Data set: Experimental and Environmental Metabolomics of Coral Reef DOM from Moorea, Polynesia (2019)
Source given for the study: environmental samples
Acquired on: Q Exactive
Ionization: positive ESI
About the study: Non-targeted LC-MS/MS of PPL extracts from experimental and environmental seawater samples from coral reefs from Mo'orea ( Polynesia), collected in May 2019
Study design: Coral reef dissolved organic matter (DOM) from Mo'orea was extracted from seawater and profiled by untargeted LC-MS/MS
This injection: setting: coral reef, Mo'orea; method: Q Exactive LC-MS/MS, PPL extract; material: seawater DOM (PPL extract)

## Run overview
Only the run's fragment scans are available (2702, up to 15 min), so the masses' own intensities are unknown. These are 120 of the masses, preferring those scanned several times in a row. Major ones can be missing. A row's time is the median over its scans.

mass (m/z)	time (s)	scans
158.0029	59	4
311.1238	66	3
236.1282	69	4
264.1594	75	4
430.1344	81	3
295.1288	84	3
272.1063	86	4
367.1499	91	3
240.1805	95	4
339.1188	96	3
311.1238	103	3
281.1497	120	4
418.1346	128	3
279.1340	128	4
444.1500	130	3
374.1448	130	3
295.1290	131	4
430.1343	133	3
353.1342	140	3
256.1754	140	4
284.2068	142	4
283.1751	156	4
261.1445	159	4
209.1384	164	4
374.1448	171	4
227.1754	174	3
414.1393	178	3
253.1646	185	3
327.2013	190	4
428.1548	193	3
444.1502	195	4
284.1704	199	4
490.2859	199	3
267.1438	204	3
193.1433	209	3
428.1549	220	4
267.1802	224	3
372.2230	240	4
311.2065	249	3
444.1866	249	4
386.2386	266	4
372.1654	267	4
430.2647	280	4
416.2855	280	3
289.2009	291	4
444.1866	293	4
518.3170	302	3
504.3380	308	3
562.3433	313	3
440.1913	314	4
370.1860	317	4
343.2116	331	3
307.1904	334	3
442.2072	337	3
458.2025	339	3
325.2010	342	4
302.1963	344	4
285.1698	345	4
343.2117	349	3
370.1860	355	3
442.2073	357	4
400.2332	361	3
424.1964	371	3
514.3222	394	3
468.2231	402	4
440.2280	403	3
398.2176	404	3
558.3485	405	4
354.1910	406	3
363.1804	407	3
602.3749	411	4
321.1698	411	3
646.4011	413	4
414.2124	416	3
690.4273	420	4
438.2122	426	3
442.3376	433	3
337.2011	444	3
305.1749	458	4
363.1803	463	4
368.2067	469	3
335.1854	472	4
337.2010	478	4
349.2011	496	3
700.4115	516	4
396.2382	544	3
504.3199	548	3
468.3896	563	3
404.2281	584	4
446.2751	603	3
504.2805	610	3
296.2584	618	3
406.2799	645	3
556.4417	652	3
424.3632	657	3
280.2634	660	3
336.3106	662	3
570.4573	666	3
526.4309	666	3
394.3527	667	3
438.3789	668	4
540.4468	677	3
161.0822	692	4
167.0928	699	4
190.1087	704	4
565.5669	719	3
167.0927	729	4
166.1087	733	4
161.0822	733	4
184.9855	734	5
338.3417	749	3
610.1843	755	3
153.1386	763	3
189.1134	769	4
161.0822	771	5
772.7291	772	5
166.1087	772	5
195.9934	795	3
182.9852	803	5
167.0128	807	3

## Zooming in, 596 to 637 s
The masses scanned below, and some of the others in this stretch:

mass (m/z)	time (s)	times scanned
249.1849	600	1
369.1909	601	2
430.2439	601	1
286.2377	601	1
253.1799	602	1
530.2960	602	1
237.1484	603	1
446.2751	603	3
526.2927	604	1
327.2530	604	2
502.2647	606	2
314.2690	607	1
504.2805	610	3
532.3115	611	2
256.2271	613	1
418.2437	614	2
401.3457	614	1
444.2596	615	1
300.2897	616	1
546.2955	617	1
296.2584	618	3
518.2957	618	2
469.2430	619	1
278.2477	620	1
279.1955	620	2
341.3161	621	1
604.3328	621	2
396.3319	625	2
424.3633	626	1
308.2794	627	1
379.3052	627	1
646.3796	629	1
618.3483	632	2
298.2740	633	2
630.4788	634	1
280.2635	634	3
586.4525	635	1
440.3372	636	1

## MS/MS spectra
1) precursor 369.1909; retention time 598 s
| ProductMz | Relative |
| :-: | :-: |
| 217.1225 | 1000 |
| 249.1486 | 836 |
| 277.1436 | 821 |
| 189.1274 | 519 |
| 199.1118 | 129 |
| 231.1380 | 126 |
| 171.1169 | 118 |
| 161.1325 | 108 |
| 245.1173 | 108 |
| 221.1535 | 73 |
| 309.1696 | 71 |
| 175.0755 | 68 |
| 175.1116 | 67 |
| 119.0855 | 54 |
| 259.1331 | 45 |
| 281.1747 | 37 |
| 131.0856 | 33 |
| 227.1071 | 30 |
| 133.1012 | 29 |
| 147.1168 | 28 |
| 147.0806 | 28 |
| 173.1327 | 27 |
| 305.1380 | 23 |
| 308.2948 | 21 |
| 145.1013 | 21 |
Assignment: The ion is C19H29O7+.
Peak formulas, by exact mass:
- 309.1696 C17H25O5+ (loss of C2H4O2)
- 277.1436 C16H21O4+ (loss of C3H8O3)
- 259.1331 C16H19O3+
- 249.1486 C15H21O3+ (loss of C4H8O4)
- 231.1380 C15H19O2+ (loss of C4H10O5)
- 221.1535 C14H21O2+ (loss of C5H8O5)
- 217.1225 C14H17O2+ (loss of C5H12O5)
- 199.1118 C14H15O+
- 189.1274 C13H17O+ (loss of C6H12O6)
- 175.1116 C12H15O+ (loss of C7H14O6)
- 175.0755 C11H11O2+ (loss of C8H18O5)
- 171.1169 C13H15+ (loss of C6H14O7)
- 161.1325 C12H17+
- 119.0855 C9H11+

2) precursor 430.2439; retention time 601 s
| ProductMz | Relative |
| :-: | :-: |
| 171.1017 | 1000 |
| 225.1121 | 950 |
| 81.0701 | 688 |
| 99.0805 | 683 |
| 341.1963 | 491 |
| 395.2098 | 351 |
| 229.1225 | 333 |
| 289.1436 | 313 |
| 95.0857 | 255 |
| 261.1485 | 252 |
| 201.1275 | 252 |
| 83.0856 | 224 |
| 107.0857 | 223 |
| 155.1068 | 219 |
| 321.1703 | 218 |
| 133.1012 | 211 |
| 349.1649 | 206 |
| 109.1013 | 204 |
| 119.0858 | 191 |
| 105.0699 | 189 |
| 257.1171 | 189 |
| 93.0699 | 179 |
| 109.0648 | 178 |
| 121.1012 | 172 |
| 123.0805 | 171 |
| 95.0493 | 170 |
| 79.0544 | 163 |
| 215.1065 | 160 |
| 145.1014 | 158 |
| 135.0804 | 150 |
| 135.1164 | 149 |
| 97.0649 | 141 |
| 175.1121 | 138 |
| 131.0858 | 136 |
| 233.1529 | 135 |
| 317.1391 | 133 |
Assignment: Likely formula C21H32O8 ([M+NH4]+, ion C21H36NO8+).
Peak formulas, by exact mass:
- 349.1649 C19H25O6+
- 341.1963 C18H29O6+ (loss of C3H7NO2)
- 321.1703 C18H25O5+
- 317.1391 C18H21O5+
- 233.1529 C15H21O2+ (loss of C6H15NO6)
- 229.1225 C15H17O2+
- 225.1121 C12H17O4+
- 215.1065 C14H15O2+
- 201.1275 C14H17O+
- 175.1121 C12H15O+
- 171.1017 C9H15O3+
- 155.1068 C9H15O2+
- 145.1014 C11H13+
- 135.1164 C10H15+
- 135.0804 C9H11O+
- 133.1012 C10H13+
- 131.0858 C10H11+
- 123.0805 C8H11O+
- 121.1012 C9H13+
- 119.0858 C9H11+
- 109.1013 C8H13+
- 109.0648 C7H9O+
- 107.0857 C8H11+
- 105.0699 C8H9+
- 99.0805 C6H11O+
- 97.0649 C6H9O+
- 95.0857 C7H11+
- 95.0493 C6H7O+
- 93.0699 C7H9+
- 83.0856 C6H11+
- 81.0701 C6H9+
- 79.0544 C6H7+

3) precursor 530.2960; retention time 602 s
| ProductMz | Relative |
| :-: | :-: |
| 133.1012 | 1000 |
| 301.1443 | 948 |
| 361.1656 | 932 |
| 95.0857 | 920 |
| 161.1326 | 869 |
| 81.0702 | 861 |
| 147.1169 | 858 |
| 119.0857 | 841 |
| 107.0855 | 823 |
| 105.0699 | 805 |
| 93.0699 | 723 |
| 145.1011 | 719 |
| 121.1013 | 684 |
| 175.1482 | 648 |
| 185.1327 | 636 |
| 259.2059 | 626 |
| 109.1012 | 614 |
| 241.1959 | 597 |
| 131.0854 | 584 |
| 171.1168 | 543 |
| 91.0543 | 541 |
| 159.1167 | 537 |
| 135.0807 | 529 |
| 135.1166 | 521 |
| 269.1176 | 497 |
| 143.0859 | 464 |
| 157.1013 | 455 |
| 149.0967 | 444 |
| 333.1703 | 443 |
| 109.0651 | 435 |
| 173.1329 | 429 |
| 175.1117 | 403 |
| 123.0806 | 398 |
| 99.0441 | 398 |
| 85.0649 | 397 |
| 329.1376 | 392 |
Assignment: Ion formula probably C26H44NO10+.
Peak formulas, by exact mass:
- 269.1176 C17H17O3+
- 259.2059 C18H27O+
- 241.1959 C18H25+
- 185.1327 C14H17+
- 175.1482 C13H19+
- 175.1117 C12H15O+
- 173.1329 C13H17+
- 171.1168 C13H15+
- 161.1326 C12H17+
- 159.1167 C12H15+
- 157.1013 C12H13+
- 149.0967 C10H13O+
- 147.1169 C11H15+
- 145.1011 C11H13+
- 143.0859 C11H11+
- 135.1166 C10H15+
- 135.0807 C9H11O+
- 133.1012 C10H13+
- 131.0854 C10H11+
- 123.0806 C8H11O+
- 121.1013 C9H13+
- 119.0857 C9H11+
- 109.1012 C8H13+
- 109.0651 C7H9O+
- 107.0855 C8H11+
- 105.0699 C8H9+
- 99.0441 C5H7O2+
- 95.0857 C7H11+
- 93.0699 C7H9+
- 91.0543 C7H7+
- 85.0649 C5H9O+
- 81.0702 C6H9+

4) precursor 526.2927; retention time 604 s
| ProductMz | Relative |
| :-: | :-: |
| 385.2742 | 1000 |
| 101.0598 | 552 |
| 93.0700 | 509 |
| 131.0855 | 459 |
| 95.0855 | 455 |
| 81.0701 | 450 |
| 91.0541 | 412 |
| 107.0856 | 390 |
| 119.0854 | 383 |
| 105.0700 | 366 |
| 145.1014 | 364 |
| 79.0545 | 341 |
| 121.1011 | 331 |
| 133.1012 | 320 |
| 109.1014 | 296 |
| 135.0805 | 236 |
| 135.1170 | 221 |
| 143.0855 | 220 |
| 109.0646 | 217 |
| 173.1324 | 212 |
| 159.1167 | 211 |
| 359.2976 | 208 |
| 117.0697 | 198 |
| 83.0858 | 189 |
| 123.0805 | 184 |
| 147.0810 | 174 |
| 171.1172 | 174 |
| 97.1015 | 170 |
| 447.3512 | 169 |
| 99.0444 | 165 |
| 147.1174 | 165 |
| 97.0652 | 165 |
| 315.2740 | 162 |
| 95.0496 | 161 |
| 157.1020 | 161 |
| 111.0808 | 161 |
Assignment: Level 3: LPE 22:6 | C27H44NO7P | [M+H]+.
Peak formulas, by exact mass:
- 385.2742 C25H37O3+ (loss of C2H8NO4P)
- 173.1324 C13H17+
- 171.1172 C13H15+
- 159.1167 C12H15+
- 157.1020 C12H13+
- 147.1174 C11H15+
- 147.0810 C10H11O+
- 145.1014 C11H13+
- 143.0855 C11H11+
- 135.1170 C10H15+
- 135.0805 C9H11O+
- 133.1012 C10H13+
- 131.0855 C10H11+
- 123.0805 C8H11O+
- 121.1011 C9H13+
- 119.0854 C9H11+
- 117.0697 C9H9+
- 111.0808 C7H11O+
- 109.1014 C8H13+
- 109.0646 C7H9O+
- 107.0856 C8H11+
- 105.0700 C8H9+
- 101.0598 C5H9O2+
- 99.0444 C5H7O2+
- 97.1015 C7H13+
- 97.0652 C6H9O+
- 95.0855 C7H11+
- 95.0496 C6H7O+
- 93.0700 C7H9+
- 91.0541 C7H7+
- 83.0858 C6H11+
- 81.0701 C6H9+
- 79.0545 C6H7+

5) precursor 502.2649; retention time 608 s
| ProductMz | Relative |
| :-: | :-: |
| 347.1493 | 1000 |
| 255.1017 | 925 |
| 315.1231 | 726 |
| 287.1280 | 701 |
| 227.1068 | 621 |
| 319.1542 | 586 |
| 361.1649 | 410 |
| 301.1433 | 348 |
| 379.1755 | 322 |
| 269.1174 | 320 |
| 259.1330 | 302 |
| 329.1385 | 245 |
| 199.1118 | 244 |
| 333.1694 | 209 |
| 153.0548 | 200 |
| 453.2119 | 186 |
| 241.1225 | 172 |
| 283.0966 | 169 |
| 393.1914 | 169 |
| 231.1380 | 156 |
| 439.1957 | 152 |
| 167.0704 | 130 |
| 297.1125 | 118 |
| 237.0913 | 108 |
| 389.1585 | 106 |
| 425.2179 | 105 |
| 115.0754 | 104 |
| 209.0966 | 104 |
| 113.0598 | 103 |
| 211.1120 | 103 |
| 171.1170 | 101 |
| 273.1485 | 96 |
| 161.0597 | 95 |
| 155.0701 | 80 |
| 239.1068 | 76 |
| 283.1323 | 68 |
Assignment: The ion is C24H40NO10+. This scan alone may not settle the call. Some main peaks are unassigned, so the spectrum may be mixed.

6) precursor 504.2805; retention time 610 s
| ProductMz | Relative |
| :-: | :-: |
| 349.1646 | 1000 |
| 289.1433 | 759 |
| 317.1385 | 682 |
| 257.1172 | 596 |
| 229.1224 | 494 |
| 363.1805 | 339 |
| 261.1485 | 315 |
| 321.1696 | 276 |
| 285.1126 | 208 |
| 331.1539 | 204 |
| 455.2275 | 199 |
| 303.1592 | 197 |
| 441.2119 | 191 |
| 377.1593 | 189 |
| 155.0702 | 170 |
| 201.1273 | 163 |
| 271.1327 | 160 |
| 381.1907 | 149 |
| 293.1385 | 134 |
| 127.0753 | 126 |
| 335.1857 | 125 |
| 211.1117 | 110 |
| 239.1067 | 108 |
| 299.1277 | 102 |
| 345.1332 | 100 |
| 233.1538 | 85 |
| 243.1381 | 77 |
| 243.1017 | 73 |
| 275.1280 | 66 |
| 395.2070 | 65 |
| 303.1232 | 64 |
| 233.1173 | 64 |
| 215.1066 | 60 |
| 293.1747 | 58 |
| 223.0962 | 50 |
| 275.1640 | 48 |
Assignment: The ion is C24H42NO10+. This scan alone may not settle the call. Some main peaks are unassigned, so the spectrum may be mixed.

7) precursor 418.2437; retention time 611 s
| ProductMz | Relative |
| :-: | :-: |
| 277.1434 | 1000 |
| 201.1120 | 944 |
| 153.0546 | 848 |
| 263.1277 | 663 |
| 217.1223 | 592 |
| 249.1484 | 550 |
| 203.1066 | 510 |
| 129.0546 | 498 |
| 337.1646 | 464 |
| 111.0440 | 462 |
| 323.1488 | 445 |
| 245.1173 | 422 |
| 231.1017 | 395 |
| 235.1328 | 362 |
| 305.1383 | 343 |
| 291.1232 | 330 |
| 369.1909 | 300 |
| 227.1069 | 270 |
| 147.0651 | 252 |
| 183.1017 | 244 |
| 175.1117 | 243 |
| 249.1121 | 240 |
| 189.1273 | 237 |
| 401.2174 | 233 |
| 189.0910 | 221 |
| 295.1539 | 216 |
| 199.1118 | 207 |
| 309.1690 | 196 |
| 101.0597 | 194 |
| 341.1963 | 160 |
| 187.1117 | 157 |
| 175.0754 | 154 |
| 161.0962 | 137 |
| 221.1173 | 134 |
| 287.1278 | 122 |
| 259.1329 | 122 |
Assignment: The ion is C20H36NO8+.
Peak formulas, by exact mass:
- 401.2174 C20H33O8+ (loss of NH3)
- 369.1909 C19H29O7+
- 341.1963 C18H29O6+ (loss of C2H7NO2)
- 337.1646 C18H25O6+
- 323.1488 C17H23O6+
- 309.1690 C17H25O5+
- 305.1383 C17H21O5+
- 287.1278 C17H19O4+
- 227.1069 C15H15O2+
- 221.1173 C13H17O3+
- 217.1223 C14H17O2+
- 203.1066 C13H15O2+
- 201.1120 C10H17O4+
- 199.1118 C14H15O+
- 189.1273 C13H17O+
- 189.0910 C12H13O2+
- 187.1117 C13H15O+
- 183.1017 C10H15O3+
- 175.1117 C12H15O+
- 175.0754 C11H11O2+
- 161.0962 C11H13O+
- 153.0546 C8H9O3+
- 147.0651 C6H11O4+
- 129.0546 C6H9O3+
- 111.0440 C6H7O2+
- 101.0597 C5H9O2+

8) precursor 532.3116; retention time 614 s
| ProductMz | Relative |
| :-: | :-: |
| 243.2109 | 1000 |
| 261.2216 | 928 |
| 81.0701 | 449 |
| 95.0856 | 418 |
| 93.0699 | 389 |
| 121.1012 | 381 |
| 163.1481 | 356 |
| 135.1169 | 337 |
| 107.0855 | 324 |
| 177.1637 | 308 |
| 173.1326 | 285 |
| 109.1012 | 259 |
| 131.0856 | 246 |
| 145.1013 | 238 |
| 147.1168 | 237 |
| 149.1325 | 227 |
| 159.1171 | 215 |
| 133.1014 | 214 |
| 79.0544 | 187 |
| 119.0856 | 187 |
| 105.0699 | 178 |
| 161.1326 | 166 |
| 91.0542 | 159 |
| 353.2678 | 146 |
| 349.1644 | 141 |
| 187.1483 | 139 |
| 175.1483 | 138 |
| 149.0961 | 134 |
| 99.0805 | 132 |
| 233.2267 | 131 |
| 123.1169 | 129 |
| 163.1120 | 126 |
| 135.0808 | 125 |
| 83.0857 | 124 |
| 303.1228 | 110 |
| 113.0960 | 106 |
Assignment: Likely formula C26H42O10 ([M+NH4]+, ion C26H46NO10+).
Peak formulas, by exact mass:
- 353.2678 C21H37O4+ (loss of C5H9NO6)
- 261.2216 C18H29O+
- 243.2109 C18H27+
- 233.2267 C17H29+
- 187.1483 C14H19+
- 177.1637 C13H21+
- 175.1483 C13H19+
- 173.1326 C13H17+
- 163.1481 C12H19+
- 163.1120 C11H15O+
- 161.1326 C12H17+
- 159.1171 C12H15+
- 149.1325 C11H17+
- 149.0961 C10H13O+
- 147.1168 C11H15+
- 145.1013 C11H13+
- 135.1169 C10H15+
- 135.0808 C9H11O+
- 133.1014 C10H13+
- 131.0856 C10H11+
- 123.1169 C9H15+
- 121.1012 C9H13+
- 119.0856 C9H11+
- 113.0960 C7H13O+
- 109.1012 C8H13+
- 107.0855 C8H11+
- 105.0699 C8H9+
- 99.0805 C6H11O+
- 95.0856 C7H11+
- 93.0699 C7H9+
- 91.0542 C7H7+
- 83.0857 C6H11+
- 81.0701 C6H9+
- 79.0544 C6H7+

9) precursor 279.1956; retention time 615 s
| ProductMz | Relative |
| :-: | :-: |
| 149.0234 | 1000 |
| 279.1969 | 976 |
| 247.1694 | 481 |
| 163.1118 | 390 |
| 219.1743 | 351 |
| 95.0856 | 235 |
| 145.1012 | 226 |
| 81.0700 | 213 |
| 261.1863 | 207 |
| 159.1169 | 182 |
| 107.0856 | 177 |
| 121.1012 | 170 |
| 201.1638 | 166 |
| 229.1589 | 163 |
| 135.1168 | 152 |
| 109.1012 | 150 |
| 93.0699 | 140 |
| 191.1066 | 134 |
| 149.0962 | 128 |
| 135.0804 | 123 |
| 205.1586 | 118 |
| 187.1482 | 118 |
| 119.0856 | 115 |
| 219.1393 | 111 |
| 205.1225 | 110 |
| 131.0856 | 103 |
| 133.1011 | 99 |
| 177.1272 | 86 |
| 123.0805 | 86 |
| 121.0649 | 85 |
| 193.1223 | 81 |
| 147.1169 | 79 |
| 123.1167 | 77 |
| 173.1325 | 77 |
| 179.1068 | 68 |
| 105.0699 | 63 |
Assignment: The ion is C17H27O3+.
Peak formulas, by exact mass:
- 279.1969 C17H27O3+ (precursor)
- 247.1694 C16H23O2+ (loss of CH4O)
- 229.1589 C16H21O+
- 219.1743 C15H23O+ (loss of C2H4O2)
- 205.1586 C14H21O+ (loss of C3H6O2)
- 205.1225 C13H17O2+ (loss of C4H10O)
- 201.1638 C15H21+ (loss of C2H6O3)
- 193.1223 C12H17O2+ (loss of C5H10O)
- 191.1066 C12H15O2+ (loss of C5H12O)
- 187.1482 C14H19+ (loss of C3H8O3)
- 179.1068 C11H15O2+ (loss of C6H12O)
- 177.1272 C12H17O+ (loss of C5H10O2)
- 173.1325 C13H17+ (loss of C4H10O3)
- 163.1118 C11H15O+ (loss of C6H12O2)
- 159.1169 C12H15+ (loss of C5H12O3)
- 149.0962 C10H13O+ (loss of C7H14O2)
- 147.1169 C11H15+ (loss of C6H12O3)
- 145.1012 C11H13+ (loss of C6H14O3)
- 135.1168 C10H15+ (loss of C7H12O3)
- 135.0804 C9H11O+ (loss of C8H16O2)
- 133.1011 C10H13+ (loss of C7H14O3)
- 131.0856 C10H11+ (loss of C7H16O3)
- 123.1167 C9H15+ (loss of C8H12O3)
- 123.0805 C8H11O+ (loss of C9H16O2)
- 121.1012 C9H13+ (loss of C8H14O3)
- 121.0649 C8H9O+ (loss of C9H18O2)
- 119.0856 C9H11+ (loss of C8H16O3)
- 109.1012 C8H13+ (loss of C9H14O3)
- 107.0856 C8H11+ (loss of C9H16O3)
- 105.0699 C8H9+ (loss of C9H18O3)
- 95.0856 C7H11+ (loss of C10H16O3)
- 93.0699 C7H9+ (loss of C10H18O3)
- 81.0700 C6H9+ (loss of C11H18O3)

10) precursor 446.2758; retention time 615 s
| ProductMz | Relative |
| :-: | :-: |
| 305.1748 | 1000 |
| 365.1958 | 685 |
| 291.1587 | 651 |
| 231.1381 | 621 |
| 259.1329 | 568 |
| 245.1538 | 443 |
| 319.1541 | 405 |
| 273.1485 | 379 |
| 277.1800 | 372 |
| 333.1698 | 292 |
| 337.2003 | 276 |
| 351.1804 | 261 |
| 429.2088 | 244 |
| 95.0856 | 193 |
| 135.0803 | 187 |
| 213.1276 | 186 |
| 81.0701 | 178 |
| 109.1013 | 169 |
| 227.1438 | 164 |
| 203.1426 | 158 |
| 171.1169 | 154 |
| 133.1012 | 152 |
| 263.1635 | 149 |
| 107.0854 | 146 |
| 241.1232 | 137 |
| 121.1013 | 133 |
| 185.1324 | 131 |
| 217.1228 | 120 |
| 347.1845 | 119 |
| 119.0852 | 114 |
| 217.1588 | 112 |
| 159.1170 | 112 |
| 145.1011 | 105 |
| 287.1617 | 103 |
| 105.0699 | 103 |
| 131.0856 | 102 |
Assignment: Ion formula probably C22H40NO8+. This scan alone may not settle the call.
Peak formulas, by exact mass:
- 365.1958 C20H29O6+
- 351.1804 C19H27O6+
- 347.1845 C20H27O5+
- 337.2003 C19H29O5+
- 333.1698 C19H25O5+
- 245.1538 C16H21O2+
- 241.1232 C16H17O2+
- 231.1381 C15H19O2+
- 227.1438 C16H19O+
- 217.1588 C15H21O+
- 217.1228 C14H17O2+
- 213.1276 C15H17O+
- 203.1426 C14H19O+
- 185.1324 C14H17+
- 171.1169 C13H15+
- 159.1170 C12H15+
- 145.1011 C11H13+
- 135.0803 C9H11O+
- 133.1012 C10H13+
- 131.0856 C10H11+
- 121.1013 C9H13+
- 119.0852 C9H11+
- 109.1013 C8H13+
- 107.0854 C8H11+
- 105.0699 C8H9+
- 95.0856 C7H11+
- 81.0701 C6H9+

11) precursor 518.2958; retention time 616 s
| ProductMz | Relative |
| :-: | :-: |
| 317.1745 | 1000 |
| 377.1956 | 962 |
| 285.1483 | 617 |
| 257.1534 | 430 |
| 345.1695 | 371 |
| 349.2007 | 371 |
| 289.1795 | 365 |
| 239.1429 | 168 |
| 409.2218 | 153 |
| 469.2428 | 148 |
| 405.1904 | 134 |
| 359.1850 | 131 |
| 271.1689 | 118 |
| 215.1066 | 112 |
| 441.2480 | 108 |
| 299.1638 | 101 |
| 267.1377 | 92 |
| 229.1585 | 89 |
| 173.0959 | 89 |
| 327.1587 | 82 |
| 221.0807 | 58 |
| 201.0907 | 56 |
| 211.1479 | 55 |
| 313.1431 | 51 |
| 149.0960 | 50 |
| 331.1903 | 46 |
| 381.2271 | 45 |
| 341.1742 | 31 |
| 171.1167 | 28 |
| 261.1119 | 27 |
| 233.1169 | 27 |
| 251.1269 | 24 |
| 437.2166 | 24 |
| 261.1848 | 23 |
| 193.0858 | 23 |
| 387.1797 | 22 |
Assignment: The ion is C25H44NO10+. This scan alone may not settle the call. Some main peaks are unassigned, so the spectrum may be mixed.

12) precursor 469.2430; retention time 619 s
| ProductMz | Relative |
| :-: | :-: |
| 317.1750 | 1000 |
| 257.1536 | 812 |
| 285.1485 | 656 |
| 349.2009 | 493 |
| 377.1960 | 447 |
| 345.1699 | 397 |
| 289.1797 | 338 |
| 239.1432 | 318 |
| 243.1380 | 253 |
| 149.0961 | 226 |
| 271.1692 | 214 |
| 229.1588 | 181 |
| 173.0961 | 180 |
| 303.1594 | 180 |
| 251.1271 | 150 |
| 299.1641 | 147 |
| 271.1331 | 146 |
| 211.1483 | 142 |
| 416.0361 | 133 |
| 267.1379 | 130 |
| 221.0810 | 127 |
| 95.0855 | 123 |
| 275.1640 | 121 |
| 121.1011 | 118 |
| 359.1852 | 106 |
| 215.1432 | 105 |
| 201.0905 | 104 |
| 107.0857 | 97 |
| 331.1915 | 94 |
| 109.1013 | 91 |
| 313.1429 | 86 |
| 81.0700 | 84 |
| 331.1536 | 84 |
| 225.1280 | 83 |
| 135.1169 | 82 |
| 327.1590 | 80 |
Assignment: Likely formula C24H36O9 ([M+H]+, ion C24H37O9+).
Peak formulas, by exact mass:
- 377.1960 C21H29O6+ (loss of C3H8O3)
- 359.1852 C21H27O5+
- 349.2009 C20H29O5+ (loss of C4H8O4)
- 331.1915 C20H27O4+ (loss of C4H10O5)
- 317.1750 C19H25O4+ (loss of C5H12O5)
- 303.1594 C18H23O4+ (loss of C6H14O5)
- 289.1797 C18H25O3+ (loss of C6H12O6)
- 275.1640 C17H23O3+ (loss of C7H14O6)
- 271.1692 C18H23O2+ (loss of C6H14O7)
- 257.1536 C17H21O2+
- 251.1271 C14H19O4+
- 243.1380 C16H19O2+
- 239.1432 C17H19O+
- 229.1588 C16H21O+
- 225.1280 C16H17O+
- 221.0810 C12H13O4+
- 215.1432 C15H19O+
- 211.1483 C16H19+
- 201.0905 C13H13O2+
- 173.0961 C12H13O+
- 149.0961 C10H13O+
- 135.1169 C10H15+
- 121.1011 C9H13+
- 109.1013 C8H13+
- 107.0857 C8H11+
- 95.0855 C7H11+
- 81.0700 C6H9+

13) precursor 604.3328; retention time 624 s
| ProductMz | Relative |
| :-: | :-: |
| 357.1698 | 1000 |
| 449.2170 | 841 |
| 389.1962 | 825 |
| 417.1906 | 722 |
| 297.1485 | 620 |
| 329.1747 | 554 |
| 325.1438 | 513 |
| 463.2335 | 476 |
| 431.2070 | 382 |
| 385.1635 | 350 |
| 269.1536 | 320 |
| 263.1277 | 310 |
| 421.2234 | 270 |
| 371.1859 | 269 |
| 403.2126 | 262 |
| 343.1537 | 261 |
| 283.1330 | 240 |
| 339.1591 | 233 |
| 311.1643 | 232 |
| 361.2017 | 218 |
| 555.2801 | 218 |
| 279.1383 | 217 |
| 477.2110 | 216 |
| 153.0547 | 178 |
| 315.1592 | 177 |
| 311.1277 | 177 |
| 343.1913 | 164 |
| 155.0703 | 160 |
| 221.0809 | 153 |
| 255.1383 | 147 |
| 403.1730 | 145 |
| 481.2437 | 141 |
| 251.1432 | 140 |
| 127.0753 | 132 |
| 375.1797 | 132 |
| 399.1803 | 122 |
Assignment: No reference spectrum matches. Formula: undetermined. Fragments with one fitting formula: 155.0703 C8H11O3+, 153.0547 C8H9O3+, 127.0753 C7H11O2+.

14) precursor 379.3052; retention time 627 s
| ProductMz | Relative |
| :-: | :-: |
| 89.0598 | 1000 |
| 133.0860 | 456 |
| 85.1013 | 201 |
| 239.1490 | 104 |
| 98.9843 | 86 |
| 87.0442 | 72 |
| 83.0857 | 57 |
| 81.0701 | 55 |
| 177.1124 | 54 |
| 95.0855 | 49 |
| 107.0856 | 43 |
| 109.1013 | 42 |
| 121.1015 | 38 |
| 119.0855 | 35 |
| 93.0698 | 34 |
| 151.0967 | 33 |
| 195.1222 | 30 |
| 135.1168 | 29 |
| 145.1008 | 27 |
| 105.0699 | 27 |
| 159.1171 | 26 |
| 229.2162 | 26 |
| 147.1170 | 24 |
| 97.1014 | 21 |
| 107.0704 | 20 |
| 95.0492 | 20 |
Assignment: Tentatively 2-[2-[2-[2-(2-decoxyethoxy)ethoxy]ethoxy]ethoxy]ethanol, CCCCCCCCCCOCCOCCOCCOCCOCCO or a related isomer (C20H42O6, [M+H]+). Likely class: Organooxygen compounds.
Peak formulas, by exact mass:
- 239.1490 C10H23O6+ (loss of C10H20)
- 177.1124 C8H17O4+
- 133.0860 C6H13O3+
- 109.1013 C8H13+
- 107.0856 C8H11+
- 95.0855 C7H11+
- 89.0598 C4H9O2+
- 87.0442 C4H7O2+
- 85.1013 C6H13+
- 83.0857 C6H11+
- 81.0701 C6H9+

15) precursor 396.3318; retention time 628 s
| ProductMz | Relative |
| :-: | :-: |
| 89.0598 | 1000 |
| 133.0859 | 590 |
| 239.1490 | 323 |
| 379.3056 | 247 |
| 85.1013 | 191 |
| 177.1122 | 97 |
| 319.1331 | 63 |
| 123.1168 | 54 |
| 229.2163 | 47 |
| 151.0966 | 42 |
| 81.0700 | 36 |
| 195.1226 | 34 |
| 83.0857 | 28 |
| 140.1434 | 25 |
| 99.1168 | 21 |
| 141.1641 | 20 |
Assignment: Appears at about the same time as scan 14, and the two masses fit one molecule, C20H42O6, as [M+H]+ there and [M+NH4]+ here. Tentatively 2-[2-[2-[2-(2-decoxyethoxy)ethoxy]ethoxy]ethoxy]ethanol, CCCCCCCCCCOCCOCCOCCOCCOCCO or a related isomer (C20H42O6, [M+NH4]+). Likely class: Organooxygen compounds.
Peak formulas, by exact mass:
- 379.3056 C20H43O6+ (loss of NH3)
- 239.1490 C10H23O6+ (loss of C10H23N)
- 177.1122 C8H17O4+
- 151.0966 C6H15O4+
- 133.0859 C6H13O3+
- 123.1168 C9H15+
- 89.0598 C4H9O2+
- 85.1013 C6H13+

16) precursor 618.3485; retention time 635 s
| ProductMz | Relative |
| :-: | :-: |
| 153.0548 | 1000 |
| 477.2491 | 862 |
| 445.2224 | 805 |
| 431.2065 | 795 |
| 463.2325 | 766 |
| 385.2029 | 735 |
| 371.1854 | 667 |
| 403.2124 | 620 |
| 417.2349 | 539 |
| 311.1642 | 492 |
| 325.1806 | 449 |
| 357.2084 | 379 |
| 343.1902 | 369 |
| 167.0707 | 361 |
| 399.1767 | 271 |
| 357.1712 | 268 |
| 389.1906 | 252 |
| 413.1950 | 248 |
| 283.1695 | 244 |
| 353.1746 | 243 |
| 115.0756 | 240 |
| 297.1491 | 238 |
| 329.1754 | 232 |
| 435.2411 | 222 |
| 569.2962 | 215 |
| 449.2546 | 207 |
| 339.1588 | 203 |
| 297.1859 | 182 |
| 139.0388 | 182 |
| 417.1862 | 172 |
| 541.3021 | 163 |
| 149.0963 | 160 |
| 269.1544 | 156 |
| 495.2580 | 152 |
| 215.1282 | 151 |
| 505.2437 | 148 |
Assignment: The ion is C30H52NO12+. This scan alone may not settle the call.

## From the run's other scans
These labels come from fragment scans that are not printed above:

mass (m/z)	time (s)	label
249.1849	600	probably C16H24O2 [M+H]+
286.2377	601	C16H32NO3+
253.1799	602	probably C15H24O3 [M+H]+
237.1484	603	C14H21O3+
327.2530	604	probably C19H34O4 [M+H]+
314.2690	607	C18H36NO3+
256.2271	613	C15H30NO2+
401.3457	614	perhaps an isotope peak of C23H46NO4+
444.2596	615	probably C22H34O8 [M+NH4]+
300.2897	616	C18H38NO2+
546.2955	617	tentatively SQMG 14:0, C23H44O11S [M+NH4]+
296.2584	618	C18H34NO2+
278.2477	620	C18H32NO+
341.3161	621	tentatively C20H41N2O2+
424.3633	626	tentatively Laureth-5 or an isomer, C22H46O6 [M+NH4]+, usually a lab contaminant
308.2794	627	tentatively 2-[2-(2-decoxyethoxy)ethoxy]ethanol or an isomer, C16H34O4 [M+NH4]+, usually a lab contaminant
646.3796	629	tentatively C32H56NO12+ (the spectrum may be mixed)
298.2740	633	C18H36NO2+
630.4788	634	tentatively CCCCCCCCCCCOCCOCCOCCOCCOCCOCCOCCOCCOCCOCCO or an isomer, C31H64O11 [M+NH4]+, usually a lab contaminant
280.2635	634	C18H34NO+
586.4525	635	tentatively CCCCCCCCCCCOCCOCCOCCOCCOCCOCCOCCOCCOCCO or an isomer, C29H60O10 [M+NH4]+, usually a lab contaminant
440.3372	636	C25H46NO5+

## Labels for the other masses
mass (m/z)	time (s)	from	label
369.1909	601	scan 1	C19H29O7+
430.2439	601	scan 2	probably C21H32O8 [M+NH4]+
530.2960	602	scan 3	tentatively C26H44NO10+
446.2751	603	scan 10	tentatively C22H40NO8+
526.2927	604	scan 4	LPE 22:6, C27H44NO7P [M+H]+
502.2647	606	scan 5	probably C24H40NO10+ (the spectrum may be mixed)
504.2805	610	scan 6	probably C24H42NO10+ (the spectrum may be mixed)
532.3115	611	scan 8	probably C26H42O10 [M+NH4]+
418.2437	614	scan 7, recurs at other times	C20H36NO8+ (perhaps background, or a peak's tail)
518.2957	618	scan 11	probably C25H44NO10+ (the spectrum may be mixed)
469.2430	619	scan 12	probably C24H36O9 [M+H]+
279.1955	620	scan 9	C17H27O3+
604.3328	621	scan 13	unlabelled
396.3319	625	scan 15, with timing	probably [M+NH4]+ of the molecule that gives 379.3052 (C20H42O6), usually a lab contaminant
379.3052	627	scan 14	tentatively 2-[2-[2-[2-(2-decoxyethoxy)ethoxy]ethoxy]ethoxy]ethanol or an isomer, C20H42O6 [M+H]+, usually a lab contaminant
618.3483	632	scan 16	probably C30H52NO12+

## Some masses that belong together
- At 627 s, 2 masses probably come from one molecule, tentatively 2-[2-[2-[2-(2-decoxyethoxy)ethoxy]ethoxy]ethoxy]ethanol or an isomer (C20H42O6), usually a lab contaminant: 379.3052 [M+H]+ and 396.3319 [M+NH4]+.